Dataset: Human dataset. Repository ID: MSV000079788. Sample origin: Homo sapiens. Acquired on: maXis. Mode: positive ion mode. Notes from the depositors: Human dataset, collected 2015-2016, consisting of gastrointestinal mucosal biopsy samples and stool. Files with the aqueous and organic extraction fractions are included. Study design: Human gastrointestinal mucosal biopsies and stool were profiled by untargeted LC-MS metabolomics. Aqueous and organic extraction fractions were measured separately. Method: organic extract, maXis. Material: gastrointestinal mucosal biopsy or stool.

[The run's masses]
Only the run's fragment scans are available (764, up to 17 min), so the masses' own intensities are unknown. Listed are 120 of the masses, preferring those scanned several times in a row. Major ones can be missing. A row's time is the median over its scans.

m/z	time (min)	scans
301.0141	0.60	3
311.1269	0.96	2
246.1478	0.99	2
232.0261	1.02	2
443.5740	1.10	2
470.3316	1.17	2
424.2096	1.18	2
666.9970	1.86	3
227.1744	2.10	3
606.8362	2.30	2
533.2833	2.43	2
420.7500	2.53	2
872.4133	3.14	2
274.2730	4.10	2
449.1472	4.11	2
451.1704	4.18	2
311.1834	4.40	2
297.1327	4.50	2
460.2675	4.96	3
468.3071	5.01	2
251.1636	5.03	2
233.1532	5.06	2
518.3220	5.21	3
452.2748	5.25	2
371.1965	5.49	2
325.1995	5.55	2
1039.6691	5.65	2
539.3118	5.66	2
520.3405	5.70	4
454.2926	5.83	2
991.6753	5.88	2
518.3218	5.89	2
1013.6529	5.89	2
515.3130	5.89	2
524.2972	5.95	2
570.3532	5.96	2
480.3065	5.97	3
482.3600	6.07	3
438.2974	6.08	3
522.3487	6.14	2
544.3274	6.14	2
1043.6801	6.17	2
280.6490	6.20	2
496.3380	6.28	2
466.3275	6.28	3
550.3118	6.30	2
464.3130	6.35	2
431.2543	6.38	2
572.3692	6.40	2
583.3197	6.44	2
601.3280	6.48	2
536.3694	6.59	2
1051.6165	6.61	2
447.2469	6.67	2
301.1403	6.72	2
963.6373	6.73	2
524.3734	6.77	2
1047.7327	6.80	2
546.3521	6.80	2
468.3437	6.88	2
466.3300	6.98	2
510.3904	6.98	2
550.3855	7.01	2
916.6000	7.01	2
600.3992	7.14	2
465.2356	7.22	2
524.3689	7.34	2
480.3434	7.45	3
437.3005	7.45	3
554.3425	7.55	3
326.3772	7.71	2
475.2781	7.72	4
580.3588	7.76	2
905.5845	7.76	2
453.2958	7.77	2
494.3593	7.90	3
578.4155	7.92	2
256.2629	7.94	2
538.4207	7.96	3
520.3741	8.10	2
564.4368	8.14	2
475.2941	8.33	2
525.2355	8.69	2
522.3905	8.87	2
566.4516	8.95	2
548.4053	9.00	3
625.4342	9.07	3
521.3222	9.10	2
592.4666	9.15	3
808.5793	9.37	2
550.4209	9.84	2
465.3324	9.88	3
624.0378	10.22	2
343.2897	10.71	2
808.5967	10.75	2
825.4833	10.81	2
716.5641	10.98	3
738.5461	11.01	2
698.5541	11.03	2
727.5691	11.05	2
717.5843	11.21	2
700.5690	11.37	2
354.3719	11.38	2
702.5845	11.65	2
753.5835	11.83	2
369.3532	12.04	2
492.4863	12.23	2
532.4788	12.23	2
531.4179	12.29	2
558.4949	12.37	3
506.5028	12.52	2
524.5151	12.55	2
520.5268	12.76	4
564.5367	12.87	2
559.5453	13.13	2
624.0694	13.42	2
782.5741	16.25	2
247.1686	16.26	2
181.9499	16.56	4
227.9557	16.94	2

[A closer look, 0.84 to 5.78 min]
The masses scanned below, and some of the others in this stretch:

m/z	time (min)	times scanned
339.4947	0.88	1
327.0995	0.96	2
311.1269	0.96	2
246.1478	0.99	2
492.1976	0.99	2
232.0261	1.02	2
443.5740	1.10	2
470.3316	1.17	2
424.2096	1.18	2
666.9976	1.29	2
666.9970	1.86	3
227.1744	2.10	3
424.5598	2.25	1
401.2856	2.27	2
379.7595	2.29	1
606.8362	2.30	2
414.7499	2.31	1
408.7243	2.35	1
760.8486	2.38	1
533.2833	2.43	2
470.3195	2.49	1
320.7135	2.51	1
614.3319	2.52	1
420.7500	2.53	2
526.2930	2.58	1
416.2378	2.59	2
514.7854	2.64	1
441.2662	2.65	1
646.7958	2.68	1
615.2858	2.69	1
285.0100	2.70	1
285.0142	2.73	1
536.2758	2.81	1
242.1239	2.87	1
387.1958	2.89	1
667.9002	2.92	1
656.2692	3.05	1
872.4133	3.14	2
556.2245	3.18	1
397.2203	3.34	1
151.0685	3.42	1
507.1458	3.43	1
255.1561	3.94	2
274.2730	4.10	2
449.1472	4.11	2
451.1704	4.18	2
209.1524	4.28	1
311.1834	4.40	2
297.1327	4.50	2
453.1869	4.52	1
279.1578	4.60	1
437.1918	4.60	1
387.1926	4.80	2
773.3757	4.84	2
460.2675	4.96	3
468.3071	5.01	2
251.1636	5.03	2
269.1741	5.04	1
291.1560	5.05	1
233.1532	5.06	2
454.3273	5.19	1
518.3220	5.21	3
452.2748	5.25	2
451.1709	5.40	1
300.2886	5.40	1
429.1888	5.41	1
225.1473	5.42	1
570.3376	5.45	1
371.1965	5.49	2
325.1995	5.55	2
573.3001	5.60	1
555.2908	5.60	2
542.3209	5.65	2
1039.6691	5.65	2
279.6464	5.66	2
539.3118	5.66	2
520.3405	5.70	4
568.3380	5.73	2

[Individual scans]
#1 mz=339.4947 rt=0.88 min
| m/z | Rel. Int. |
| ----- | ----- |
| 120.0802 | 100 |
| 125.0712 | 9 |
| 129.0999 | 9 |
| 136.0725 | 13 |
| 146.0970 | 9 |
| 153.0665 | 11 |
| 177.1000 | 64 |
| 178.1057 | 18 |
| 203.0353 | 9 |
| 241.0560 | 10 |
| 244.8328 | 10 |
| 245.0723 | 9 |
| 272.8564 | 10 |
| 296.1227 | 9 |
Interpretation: Low-mass fragments fit 125.0712 C6H9N2O+, 120.0802 C8H10N+. Commonly read as 120.0802 (phenylalanine immonium), though other structures fit.

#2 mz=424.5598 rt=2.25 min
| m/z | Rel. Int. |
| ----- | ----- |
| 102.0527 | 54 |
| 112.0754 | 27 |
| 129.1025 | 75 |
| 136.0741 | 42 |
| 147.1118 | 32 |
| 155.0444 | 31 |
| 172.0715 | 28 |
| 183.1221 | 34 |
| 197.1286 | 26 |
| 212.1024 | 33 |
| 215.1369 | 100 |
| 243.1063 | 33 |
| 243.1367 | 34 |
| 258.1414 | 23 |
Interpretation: Low-mass fragments fit 155.0444 C6H7N2O3+, 147.1118 C6H15N2O2+, 129.1025 C6H13N2O+.

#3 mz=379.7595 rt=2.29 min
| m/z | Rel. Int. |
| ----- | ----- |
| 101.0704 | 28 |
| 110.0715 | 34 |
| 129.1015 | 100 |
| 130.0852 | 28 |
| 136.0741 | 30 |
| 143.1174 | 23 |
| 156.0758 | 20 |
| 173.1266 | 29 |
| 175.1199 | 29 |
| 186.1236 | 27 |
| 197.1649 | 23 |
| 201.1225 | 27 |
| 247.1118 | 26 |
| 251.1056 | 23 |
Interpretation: Low-mass fragments fit 101.0704 C4H9N2O+.

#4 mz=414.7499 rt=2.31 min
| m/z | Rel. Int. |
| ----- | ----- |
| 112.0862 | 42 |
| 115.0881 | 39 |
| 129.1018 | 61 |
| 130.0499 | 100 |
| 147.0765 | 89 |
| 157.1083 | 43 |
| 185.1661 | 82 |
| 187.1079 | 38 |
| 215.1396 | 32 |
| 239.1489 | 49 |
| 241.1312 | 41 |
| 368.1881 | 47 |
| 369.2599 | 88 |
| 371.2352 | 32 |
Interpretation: Low-mass fragments fit 130.0499 C5H8NO3+, 112.0862 C5H10N3+.

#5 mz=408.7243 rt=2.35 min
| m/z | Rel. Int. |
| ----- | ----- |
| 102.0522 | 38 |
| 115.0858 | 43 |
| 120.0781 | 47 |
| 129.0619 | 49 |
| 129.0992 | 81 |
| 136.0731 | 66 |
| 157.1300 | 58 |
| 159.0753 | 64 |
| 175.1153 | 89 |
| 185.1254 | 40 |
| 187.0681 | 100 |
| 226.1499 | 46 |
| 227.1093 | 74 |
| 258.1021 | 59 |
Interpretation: Low-mass fragments fit 159.0753 C6H11N2O3+, 115.0858 C5H11N2O+.

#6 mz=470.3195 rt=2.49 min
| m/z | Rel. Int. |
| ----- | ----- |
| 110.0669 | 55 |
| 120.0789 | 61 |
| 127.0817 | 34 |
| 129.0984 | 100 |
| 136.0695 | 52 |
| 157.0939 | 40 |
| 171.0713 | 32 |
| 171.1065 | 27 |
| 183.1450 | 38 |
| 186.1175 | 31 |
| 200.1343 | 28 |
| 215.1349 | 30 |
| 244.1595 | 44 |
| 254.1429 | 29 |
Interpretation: Unassigned.

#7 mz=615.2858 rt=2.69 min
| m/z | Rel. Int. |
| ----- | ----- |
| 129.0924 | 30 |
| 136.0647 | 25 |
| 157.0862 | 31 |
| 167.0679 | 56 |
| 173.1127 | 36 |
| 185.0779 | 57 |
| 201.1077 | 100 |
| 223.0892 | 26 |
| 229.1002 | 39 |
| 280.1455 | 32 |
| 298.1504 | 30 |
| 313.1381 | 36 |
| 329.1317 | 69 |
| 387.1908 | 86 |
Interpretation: Low-mass fragments fit 157.0862 C8H13O3+.

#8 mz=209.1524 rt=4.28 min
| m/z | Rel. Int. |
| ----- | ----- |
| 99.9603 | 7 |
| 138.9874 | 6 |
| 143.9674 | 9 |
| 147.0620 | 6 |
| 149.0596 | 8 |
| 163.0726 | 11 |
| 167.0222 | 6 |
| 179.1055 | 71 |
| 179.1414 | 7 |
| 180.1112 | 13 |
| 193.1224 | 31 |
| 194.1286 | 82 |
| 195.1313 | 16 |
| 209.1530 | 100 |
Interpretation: Ion formula probably C13H21O2+.
Fragment ions:
- 209.1530 C13H21O2+ precursor
- 194.1286 C12H18O2+•
- 193.1224 C12H17O2+ (CH4 lost)
- 179.1414 C12H19O+ (CH2O lost)
- 179.1055 C11H15O2+ (C2H6 lost)

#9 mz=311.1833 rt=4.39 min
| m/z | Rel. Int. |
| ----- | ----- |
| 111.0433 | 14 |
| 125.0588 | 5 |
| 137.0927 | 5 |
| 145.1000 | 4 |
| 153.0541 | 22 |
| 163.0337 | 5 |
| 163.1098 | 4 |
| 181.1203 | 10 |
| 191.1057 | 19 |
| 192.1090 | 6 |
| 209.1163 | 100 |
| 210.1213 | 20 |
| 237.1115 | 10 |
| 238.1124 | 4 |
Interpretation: Ion C17H27O5+, likely [M+H]+ of C17H26O5; structure open.
Fragment ions:
- 237.1115 C13H17O4+ (C4H10O lost)
- 209.1163 C12H17O3+ (C5H10O2 lost)
- 191.1057 C12H15O2+ (C5H12O3 lost)
- 153.0541 C8H9O3+ (C9H18O2 lost)
- 145.1000 C11H13+ (C6H14O5 lost)
- 125.0588 C7H9O2+ (C10H18O3 lost)
- 111.0433 C6H7O2+

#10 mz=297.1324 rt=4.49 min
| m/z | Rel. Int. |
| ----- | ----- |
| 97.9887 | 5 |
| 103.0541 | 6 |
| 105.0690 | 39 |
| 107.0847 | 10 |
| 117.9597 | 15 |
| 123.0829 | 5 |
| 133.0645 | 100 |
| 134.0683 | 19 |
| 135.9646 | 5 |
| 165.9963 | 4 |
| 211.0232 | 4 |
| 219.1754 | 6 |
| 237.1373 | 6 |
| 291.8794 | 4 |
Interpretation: Ion formula probably C15H21O6+.
Fragment ions:
- 211.0232 C9H7O6+ (C6H14 lost)
- 133.0645 C9H9O+ (C6H12O5 lost)
- 107.0847 C8H11+ (C7H10O6 lost)
- 105.0690 C8H9+ (C7H12O6 lost)
- 103.0541 C8H7+ (C7H14O6 lost)

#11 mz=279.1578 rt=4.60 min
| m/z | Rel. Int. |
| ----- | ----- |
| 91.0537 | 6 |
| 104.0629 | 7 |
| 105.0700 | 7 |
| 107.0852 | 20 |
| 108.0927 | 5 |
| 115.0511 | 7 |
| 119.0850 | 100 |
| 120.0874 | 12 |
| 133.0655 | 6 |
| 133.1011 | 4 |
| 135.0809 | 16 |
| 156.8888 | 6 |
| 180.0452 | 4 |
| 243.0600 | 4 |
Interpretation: Ion C16H23O4+, likely [M+H]+ of C16H22O4; structure open.
Fragment ions:
- 135.0809 C9H11O+ (C7H12O3 lost)
- 133.1011 C10H13+ (C6H10O4 lost)
- 119.0850 C9H11+ (C7H12O4 lost)
- 107.0852 C8H11+ (C8H12O4 lost)
- 105.0700 C8H9+ (C8H14O4 lost)
- 91.0537 C7H7+ (C9H16O4 lost)

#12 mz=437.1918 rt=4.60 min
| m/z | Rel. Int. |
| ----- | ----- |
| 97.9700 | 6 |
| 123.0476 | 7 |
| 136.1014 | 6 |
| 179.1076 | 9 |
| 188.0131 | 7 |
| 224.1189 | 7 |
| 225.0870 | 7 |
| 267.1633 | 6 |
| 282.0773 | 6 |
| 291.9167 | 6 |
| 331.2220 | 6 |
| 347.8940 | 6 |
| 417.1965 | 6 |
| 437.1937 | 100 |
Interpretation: Ion formula probably C24H30NaO6+. A better scan would help confirm this.

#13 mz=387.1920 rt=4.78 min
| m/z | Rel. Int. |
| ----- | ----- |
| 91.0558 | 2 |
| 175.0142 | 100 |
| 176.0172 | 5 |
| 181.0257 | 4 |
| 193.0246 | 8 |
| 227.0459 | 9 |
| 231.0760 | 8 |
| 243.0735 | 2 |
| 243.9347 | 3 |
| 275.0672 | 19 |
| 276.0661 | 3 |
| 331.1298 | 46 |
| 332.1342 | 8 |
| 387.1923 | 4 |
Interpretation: Ion formula probably C19H32O6P+.
Ranked candidates for C19H31O6P [M+H]+:
- CC(C)(C)c1ccc(OP2(=O)OCC(CO)(CO)CO2)c(C(C)(C)C)c1 (in silico), p=18%
- something else, p=82%
Fragment ions:
- 387.1923 C19H32O6P+ precursor
- 331.1298 C15H24O6P+ (C4H8 lost)
- 275.0672 C11H16O6P+ (C8H16 lost)
- 231.0760 C10H16O4P+ (C9H16O2 lost)
- 227.0459 C10H12O4P+ (C9H20O2 lost)
- 193.0246 C6H10O5P+ (C13H22O lost)
- 175.0142 C6H8O4P+

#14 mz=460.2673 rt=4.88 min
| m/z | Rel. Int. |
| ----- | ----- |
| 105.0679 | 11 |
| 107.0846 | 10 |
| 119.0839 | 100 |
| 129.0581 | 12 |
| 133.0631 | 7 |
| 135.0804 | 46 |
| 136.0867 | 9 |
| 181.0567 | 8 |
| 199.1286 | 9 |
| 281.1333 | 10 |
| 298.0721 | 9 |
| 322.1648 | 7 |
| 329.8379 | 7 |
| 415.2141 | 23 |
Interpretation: Ion formula C26H38NO6+; adduct and structure open. A better scan would help confirm this. Some main peaks are unassigned, so the spectrum may be mixed.

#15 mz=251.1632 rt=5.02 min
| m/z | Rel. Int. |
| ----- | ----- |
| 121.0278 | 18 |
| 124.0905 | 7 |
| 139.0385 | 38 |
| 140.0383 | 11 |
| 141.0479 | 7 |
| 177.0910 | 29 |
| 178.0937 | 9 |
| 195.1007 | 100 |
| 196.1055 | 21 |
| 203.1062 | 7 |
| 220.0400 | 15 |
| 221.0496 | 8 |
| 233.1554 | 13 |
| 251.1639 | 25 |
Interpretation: Ion C15H23O3+, likely [M+H]+ of C15H22O3; structure open.
Fragment ions:
- 251.1639 C15H23O3+ precursor
- 203.1062 C13H15O2+
- 195.1007 C11H15O3+ (C4H8 lost)
- 177.0910 C11H13O2+ (C4H10O lost)
- 139.0385 C7H7O3+ (C8H16 lost)
- 121.0278 C7H5O2+ (C8H18O lost)

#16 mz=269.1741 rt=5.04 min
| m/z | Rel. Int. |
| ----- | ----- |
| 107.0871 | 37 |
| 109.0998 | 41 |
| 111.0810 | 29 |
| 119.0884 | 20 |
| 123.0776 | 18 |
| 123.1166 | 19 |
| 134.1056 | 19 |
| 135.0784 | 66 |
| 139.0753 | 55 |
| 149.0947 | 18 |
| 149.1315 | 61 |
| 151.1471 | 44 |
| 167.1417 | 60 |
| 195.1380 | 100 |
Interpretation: Ion C15H25O4+, likely [M+H]+ of C15H24O4; structure open.
Ranked candidates for C15H24O4 [M+H]+:
- COC(=O)CC(=O)CCC1OC1(C)CCC=C(C)C, p=6%
- COC(=O)CC(=O)CCC1(C)CCC(C)(C)CC1=O, p=4%
- something else, p=90%
Fragment ions:
- 195.1380 C12H19O2+ (C3H6O2 lost)
- 167.1417 C11H19O+ (C4H6O3 lost)
- 151.1471 C11H19+ (C4H6O4 lost)
- 149.1315 C11H17+ (C4H8O4 lost)
- 149.0947 C10H13O+ (C5H12O3 lost)
- 139.0753 C8H11O2+ (C7H14O2 lost)
- 123.1166 C9H15+ (C6H10O4 lost)
- 111.0810 C7H11O+ (C8H14O3 lost)
- 109.0998 C8H13+ (C7H12O4 lost)

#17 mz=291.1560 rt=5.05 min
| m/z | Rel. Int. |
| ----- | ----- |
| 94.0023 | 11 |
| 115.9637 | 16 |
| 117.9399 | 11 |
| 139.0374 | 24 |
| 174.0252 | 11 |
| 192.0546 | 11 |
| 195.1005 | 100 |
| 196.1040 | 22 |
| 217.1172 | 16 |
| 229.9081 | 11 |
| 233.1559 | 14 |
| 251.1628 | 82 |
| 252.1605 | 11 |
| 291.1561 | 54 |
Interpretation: Elutes with scan 16, and the two masses fit one molecule, C15H24O4, as [M+H]+ there and [M+Na]+ here. The ion is then C15H24NaO4+.
Fragment ions:
- 291.1561 C15H24NaO4+ precursor
- 251.1628 C15H23O3+ (HNaO lost)
- 195.1005 C11H15O3+ (C4H9NaO lost)
- 139.0374 C7H7O3+ (C8H17NaO lost)

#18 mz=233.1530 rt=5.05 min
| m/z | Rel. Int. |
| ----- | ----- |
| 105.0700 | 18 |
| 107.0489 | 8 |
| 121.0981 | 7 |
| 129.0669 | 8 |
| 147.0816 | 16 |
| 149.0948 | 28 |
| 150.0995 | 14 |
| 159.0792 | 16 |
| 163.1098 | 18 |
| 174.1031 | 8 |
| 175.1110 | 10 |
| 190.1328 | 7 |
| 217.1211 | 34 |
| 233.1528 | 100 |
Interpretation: Ion formula C15H21O2+; adduct and structure open.

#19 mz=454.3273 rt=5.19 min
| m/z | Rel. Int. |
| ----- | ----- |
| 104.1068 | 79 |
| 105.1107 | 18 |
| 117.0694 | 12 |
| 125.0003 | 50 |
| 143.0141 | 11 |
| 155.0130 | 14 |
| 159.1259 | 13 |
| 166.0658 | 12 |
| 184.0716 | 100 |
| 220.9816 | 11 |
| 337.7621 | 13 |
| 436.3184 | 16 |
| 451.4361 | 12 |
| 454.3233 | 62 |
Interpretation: Low-mass fragments fit 117.0694 C9H9+, 104.1068 C5H14NO+. Commonly read as 104.1068 (choline), though other structures fit.

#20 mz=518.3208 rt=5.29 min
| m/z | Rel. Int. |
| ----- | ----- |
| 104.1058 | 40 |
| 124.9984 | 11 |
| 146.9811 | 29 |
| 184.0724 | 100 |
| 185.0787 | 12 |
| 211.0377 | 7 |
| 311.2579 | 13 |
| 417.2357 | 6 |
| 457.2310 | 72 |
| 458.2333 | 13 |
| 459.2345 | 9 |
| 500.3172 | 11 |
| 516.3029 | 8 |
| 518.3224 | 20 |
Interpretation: Ion C26H49NO7P+, likely [M+H]+ of C26H48NO7P; structure open. Likely class: Glycerophospholipids.
Fragment ions:
- 518.3224 C26H49NO7P+ precursor
- 417.2357 C21H38O6P+ (C5H11NO lost)
- 311.2579 C19H35O3+
- 211.0377 C13H7O3+
- 184.0724 C5H15NO4P+
- 124.9984 C2H6O4P+
- 104.1058 C5H14NO+

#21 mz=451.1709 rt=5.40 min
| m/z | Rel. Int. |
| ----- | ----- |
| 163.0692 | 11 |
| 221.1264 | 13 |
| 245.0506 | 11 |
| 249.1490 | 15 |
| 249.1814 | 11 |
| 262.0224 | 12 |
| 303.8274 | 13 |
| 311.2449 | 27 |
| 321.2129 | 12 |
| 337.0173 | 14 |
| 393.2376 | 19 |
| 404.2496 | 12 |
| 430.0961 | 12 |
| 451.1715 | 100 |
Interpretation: Ion formula probably C24H28NaO7+. Another ion of the same compound would help confirm this. Some main peaks are unassigned, so the spectrum may be mixed.

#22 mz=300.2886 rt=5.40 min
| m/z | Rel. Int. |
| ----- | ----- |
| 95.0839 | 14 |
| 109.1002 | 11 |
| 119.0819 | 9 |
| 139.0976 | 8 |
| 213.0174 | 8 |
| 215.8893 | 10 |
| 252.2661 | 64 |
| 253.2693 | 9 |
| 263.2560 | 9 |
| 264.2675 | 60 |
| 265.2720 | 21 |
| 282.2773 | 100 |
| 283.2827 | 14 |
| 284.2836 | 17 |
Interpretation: A weak lead: SPB 18:1;O2, C18H37NO2, [M+H]+.
Fragment ions:
- 282.2773 C18H36NO+ (H2O lost)
- 264.2675 C18H34N+ (2 H2O lost)
- 252.2661 C17H34N+ (CH4O2 lost)
- 109.1002 C8H13+

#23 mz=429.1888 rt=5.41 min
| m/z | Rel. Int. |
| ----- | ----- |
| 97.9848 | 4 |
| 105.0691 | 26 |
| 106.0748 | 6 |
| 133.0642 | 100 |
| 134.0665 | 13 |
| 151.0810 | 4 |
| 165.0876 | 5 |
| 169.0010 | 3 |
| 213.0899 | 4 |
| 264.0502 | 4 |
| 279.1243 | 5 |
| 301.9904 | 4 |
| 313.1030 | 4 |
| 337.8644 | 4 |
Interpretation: Ion formula probably C24H29O7+. A better scan would help confirm this.
Fragment ions:
- 133.0642 C9H9O+
- 105.0691 C8H9+

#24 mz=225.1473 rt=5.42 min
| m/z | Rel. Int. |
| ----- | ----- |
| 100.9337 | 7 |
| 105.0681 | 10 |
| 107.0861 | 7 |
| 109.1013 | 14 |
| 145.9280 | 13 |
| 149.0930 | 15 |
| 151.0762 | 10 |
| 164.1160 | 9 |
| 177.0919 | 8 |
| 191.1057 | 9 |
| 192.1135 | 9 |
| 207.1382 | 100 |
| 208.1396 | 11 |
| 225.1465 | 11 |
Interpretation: Ion formula probably C13H21O3+.
Fragment ions:
- 225.1465 C13H21O3+ precursor
- 207.1382 C13H19O2+ (H2O lost)
- 191.1057 C12H15O2+
- 109.1013 C8H13+ (C5H8O3 lost)
- 107.0861 C8H11+ (C5H10O3 lost)

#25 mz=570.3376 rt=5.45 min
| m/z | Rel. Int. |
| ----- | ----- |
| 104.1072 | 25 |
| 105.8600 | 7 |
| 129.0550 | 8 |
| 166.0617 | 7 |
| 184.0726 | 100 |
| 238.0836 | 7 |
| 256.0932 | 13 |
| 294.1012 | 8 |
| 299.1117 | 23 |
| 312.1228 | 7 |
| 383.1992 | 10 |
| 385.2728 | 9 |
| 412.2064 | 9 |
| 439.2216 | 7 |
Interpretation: Low-mass fragments fit 129.0550 C6H9O3+, 104.1072 C5H14NO+. Commonly read as 104.1072 (choline), though other structures fit.

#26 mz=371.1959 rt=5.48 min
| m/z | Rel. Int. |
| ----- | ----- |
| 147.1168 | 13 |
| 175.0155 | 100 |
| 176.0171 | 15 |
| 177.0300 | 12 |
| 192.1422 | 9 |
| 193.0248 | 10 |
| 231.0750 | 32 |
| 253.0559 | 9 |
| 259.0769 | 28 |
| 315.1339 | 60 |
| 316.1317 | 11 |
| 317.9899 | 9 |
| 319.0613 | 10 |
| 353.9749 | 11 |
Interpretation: Ion formula probably C21H27N2O4+.

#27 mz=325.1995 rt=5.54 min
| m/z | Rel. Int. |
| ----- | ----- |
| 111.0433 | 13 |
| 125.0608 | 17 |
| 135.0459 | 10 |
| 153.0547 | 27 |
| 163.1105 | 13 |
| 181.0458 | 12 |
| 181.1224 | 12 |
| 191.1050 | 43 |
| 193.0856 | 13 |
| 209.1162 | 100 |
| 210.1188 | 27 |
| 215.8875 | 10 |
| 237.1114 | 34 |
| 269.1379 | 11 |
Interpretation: Ion formula probably C18H29O5+.
Fragment ions:
- 269.1379 C14H21O5+ (C4H8 lost)
- 237.1114 C13H17O4+ (C5H12O lost)
- 209.1162 C12H17O3+ (C6H12O2 lost)
- 193.0856 C11H13O3+ (C7H16O2 lost)
- 191.1050 C12H15O2+ (C6H14O3 lost)
- 181.1224 C11H17O2+ (C7H12O3 lost)
- 163.1105 C11H15O+ (C7H14O4 lost)
- 153.0547 C8H9O3+ (C10H20O2 lost)
- 111.0433 C6H7O2+

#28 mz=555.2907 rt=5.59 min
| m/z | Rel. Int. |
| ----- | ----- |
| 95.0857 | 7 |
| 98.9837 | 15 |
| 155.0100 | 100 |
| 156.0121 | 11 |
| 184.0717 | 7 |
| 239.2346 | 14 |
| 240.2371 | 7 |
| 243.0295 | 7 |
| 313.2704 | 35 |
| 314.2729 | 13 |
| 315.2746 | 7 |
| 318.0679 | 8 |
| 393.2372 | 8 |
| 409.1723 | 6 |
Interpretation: A weak lead: LPI 16:0, C25H49O12P, [M+H-H2O]+. A better scan would help confirm this.
Fragment ions:
- 393.2372 C19H38O6P+ (C6H10O5 lost)
- 313.2704 C19H37O3+
- 243.0295 C13H7O5+
- 239.2346 C16H31O+
- 155.0100 C3H8O5P+
- 98.9837 H4O4P+
- 95.0857 C7H11+

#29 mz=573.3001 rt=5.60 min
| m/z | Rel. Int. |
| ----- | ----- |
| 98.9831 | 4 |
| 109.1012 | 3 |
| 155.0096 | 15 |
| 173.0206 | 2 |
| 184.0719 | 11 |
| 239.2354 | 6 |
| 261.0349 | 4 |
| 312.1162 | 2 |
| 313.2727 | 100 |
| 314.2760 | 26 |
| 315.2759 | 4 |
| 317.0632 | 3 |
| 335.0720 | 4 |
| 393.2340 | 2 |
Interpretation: Appears at about the same time as scan 28, and the two masses fit one molecule, C25H49O12P, as [M+H-H2O]+ there and [M+H]+ here. Probably LPI 16:0, C25H49O12P, as [M+H]+.
Fragment ions:
- 313.2727 C19H37O3+
- 261.0349 C6H14O9P+
- 239.2354 C16H31O+
- 155.0096 C3H8O5P+
- 98.9831 H4O4P+

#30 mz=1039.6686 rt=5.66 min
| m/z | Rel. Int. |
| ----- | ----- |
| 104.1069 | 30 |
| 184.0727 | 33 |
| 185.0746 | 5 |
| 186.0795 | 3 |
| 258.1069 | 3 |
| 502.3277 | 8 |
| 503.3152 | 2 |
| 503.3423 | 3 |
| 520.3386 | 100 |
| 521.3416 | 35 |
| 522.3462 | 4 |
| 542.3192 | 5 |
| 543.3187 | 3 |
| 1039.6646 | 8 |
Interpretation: Ion formula probably C52H101N2O14P2+. Some main peaks are unassigned, so the spectrum may be mixed.

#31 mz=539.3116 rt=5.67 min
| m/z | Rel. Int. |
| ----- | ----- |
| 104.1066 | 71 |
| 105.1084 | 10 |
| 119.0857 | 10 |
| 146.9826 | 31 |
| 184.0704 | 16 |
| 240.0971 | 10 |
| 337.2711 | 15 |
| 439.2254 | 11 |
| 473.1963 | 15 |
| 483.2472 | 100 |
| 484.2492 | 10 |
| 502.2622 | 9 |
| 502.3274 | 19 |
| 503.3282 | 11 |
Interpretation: Neutral losses: C4H8 to 483.2472. Low-mass fragments fit 119.0857 C9H11+, 104.1066 C5H14NO+. Commonly read as 104.1066 (choline), though other structures fit.

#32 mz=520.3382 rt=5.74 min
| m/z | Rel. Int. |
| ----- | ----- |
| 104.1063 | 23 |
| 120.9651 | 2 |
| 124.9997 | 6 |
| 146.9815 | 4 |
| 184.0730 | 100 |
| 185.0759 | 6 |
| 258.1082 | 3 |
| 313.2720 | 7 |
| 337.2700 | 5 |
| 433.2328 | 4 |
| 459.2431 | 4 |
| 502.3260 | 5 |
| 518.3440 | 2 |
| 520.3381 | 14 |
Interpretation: Ion C26H51NO7P+, likely [M+H]+ of C26H50NO7P; structure open. Likely class: Glycerophospholipids.
Fragment ions:
- 520.3381 C26H51NO7P+ precursor
- 502.3260 C26H49NO6P+ (H2O lost)
- 313.2720 C19H37O3+
- 184.0730 C5H15NO4P+
- 124.9997 C2H6O4P+
- 104.1063 C5H14NO+

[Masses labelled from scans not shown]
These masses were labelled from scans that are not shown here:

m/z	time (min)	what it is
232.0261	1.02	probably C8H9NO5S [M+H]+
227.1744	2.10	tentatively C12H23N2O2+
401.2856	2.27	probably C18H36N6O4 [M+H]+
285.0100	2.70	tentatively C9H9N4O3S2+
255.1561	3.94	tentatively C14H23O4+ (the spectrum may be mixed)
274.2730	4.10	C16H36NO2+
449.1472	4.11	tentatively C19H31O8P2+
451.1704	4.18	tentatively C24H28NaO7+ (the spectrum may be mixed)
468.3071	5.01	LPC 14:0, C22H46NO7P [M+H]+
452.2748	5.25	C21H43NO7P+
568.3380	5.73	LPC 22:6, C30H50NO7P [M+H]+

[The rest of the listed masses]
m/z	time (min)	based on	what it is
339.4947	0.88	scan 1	unlabelled
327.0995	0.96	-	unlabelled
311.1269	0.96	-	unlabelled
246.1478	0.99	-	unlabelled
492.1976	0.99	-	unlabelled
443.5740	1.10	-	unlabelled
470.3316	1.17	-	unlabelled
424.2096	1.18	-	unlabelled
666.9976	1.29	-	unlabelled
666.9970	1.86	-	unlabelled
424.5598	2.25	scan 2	unlabelled
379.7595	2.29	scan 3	unlabelled
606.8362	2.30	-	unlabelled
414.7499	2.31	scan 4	unlabelled
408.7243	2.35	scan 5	unlabelled
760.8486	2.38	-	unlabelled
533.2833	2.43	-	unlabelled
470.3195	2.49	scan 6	unlabelled
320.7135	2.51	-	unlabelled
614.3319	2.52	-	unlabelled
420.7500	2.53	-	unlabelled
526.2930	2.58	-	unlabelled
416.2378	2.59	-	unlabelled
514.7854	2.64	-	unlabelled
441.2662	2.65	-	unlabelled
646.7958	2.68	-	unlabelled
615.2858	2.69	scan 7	unlabelled
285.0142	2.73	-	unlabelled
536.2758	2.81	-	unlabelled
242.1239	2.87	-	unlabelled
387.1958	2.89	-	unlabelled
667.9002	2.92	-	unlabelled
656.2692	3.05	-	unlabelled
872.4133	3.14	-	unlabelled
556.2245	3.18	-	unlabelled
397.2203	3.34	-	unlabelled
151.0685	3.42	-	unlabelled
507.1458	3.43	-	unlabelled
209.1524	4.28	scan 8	tentatively C13H21O2+
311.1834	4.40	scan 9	probably C17H26O5 [M+H]+
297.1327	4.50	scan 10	tentatively C15H21O6+
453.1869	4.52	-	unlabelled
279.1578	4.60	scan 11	probably C16H22O4 [M+H]+
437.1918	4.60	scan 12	tentatively C24H30NaO6+
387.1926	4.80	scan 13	tentatively C19H32O6P+
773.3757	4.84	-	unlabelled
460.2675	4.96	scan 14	probably C26H38NO6+ (the spectrum may be mixed)
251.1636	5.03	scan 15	probably C15H22O3 [M+H]+
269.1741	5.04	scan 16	probably C15H24O4 [M+H]+
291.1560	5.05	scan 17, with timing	probably [M+Na]+ of the molecule that gives 269.1741 (C15H24O4)
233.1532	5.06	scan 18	probably C15H21O2+
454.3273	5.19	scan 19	unlabelled
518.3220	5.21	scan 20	probably C26H48NO7P [M+H]+
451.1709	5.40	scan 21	tentatively C24H28NaO7+ (the spectrum may be mixed)
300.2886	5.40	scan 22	tentatively SPB 18:1;O2, C18H37NO2 [M+H]+
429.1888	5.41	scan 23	tentatively C24H29O7+
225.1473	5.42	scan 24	tentatively C13H21O3+
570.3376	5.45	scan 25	unlabelled
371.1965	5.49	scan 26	tentatively C21H27N2O4+
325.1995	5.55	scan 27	tentatively C18H29O5+
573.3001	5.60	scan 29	likely LPI 16:0, C25H49O12P [M+H]+
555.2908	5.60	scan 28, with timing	probably [M+H-H2O]+ of the molecule that gives 573.3001 (likely LPI 16:0)
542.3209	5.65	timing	probably [M+Na]+ of the molecule that gives 520.3405 (C26H50NO7P)
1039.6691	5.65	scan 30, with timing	probably [2M+H]+ of the molecule that gives 520.3405 (C26H50NO7P)
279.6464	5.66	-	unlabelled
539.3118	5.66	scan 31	unlabelled
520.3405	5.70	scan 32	probably C26H50NO7P [M+H]+

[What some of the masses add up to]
- At 5.04 min, 2 masses probably come from one molecule, C15H24O4: 269.1741 [M+H]+ and 291.1560 [M+Na]+.
- At 5.60 min, 2 masses probably come from one molecule, likely LPI 16:0 (C25H49O12P): 573.3001 [M+H]+ and 555.2908 [M+H-H2O]+.
- At 5.70 min, 3 masses probably come from one molecule, C26H50NO7P: 520.3405 [M+H]+, 542.3209 [M+Na]+ and 1039.6691 [2M+H]+.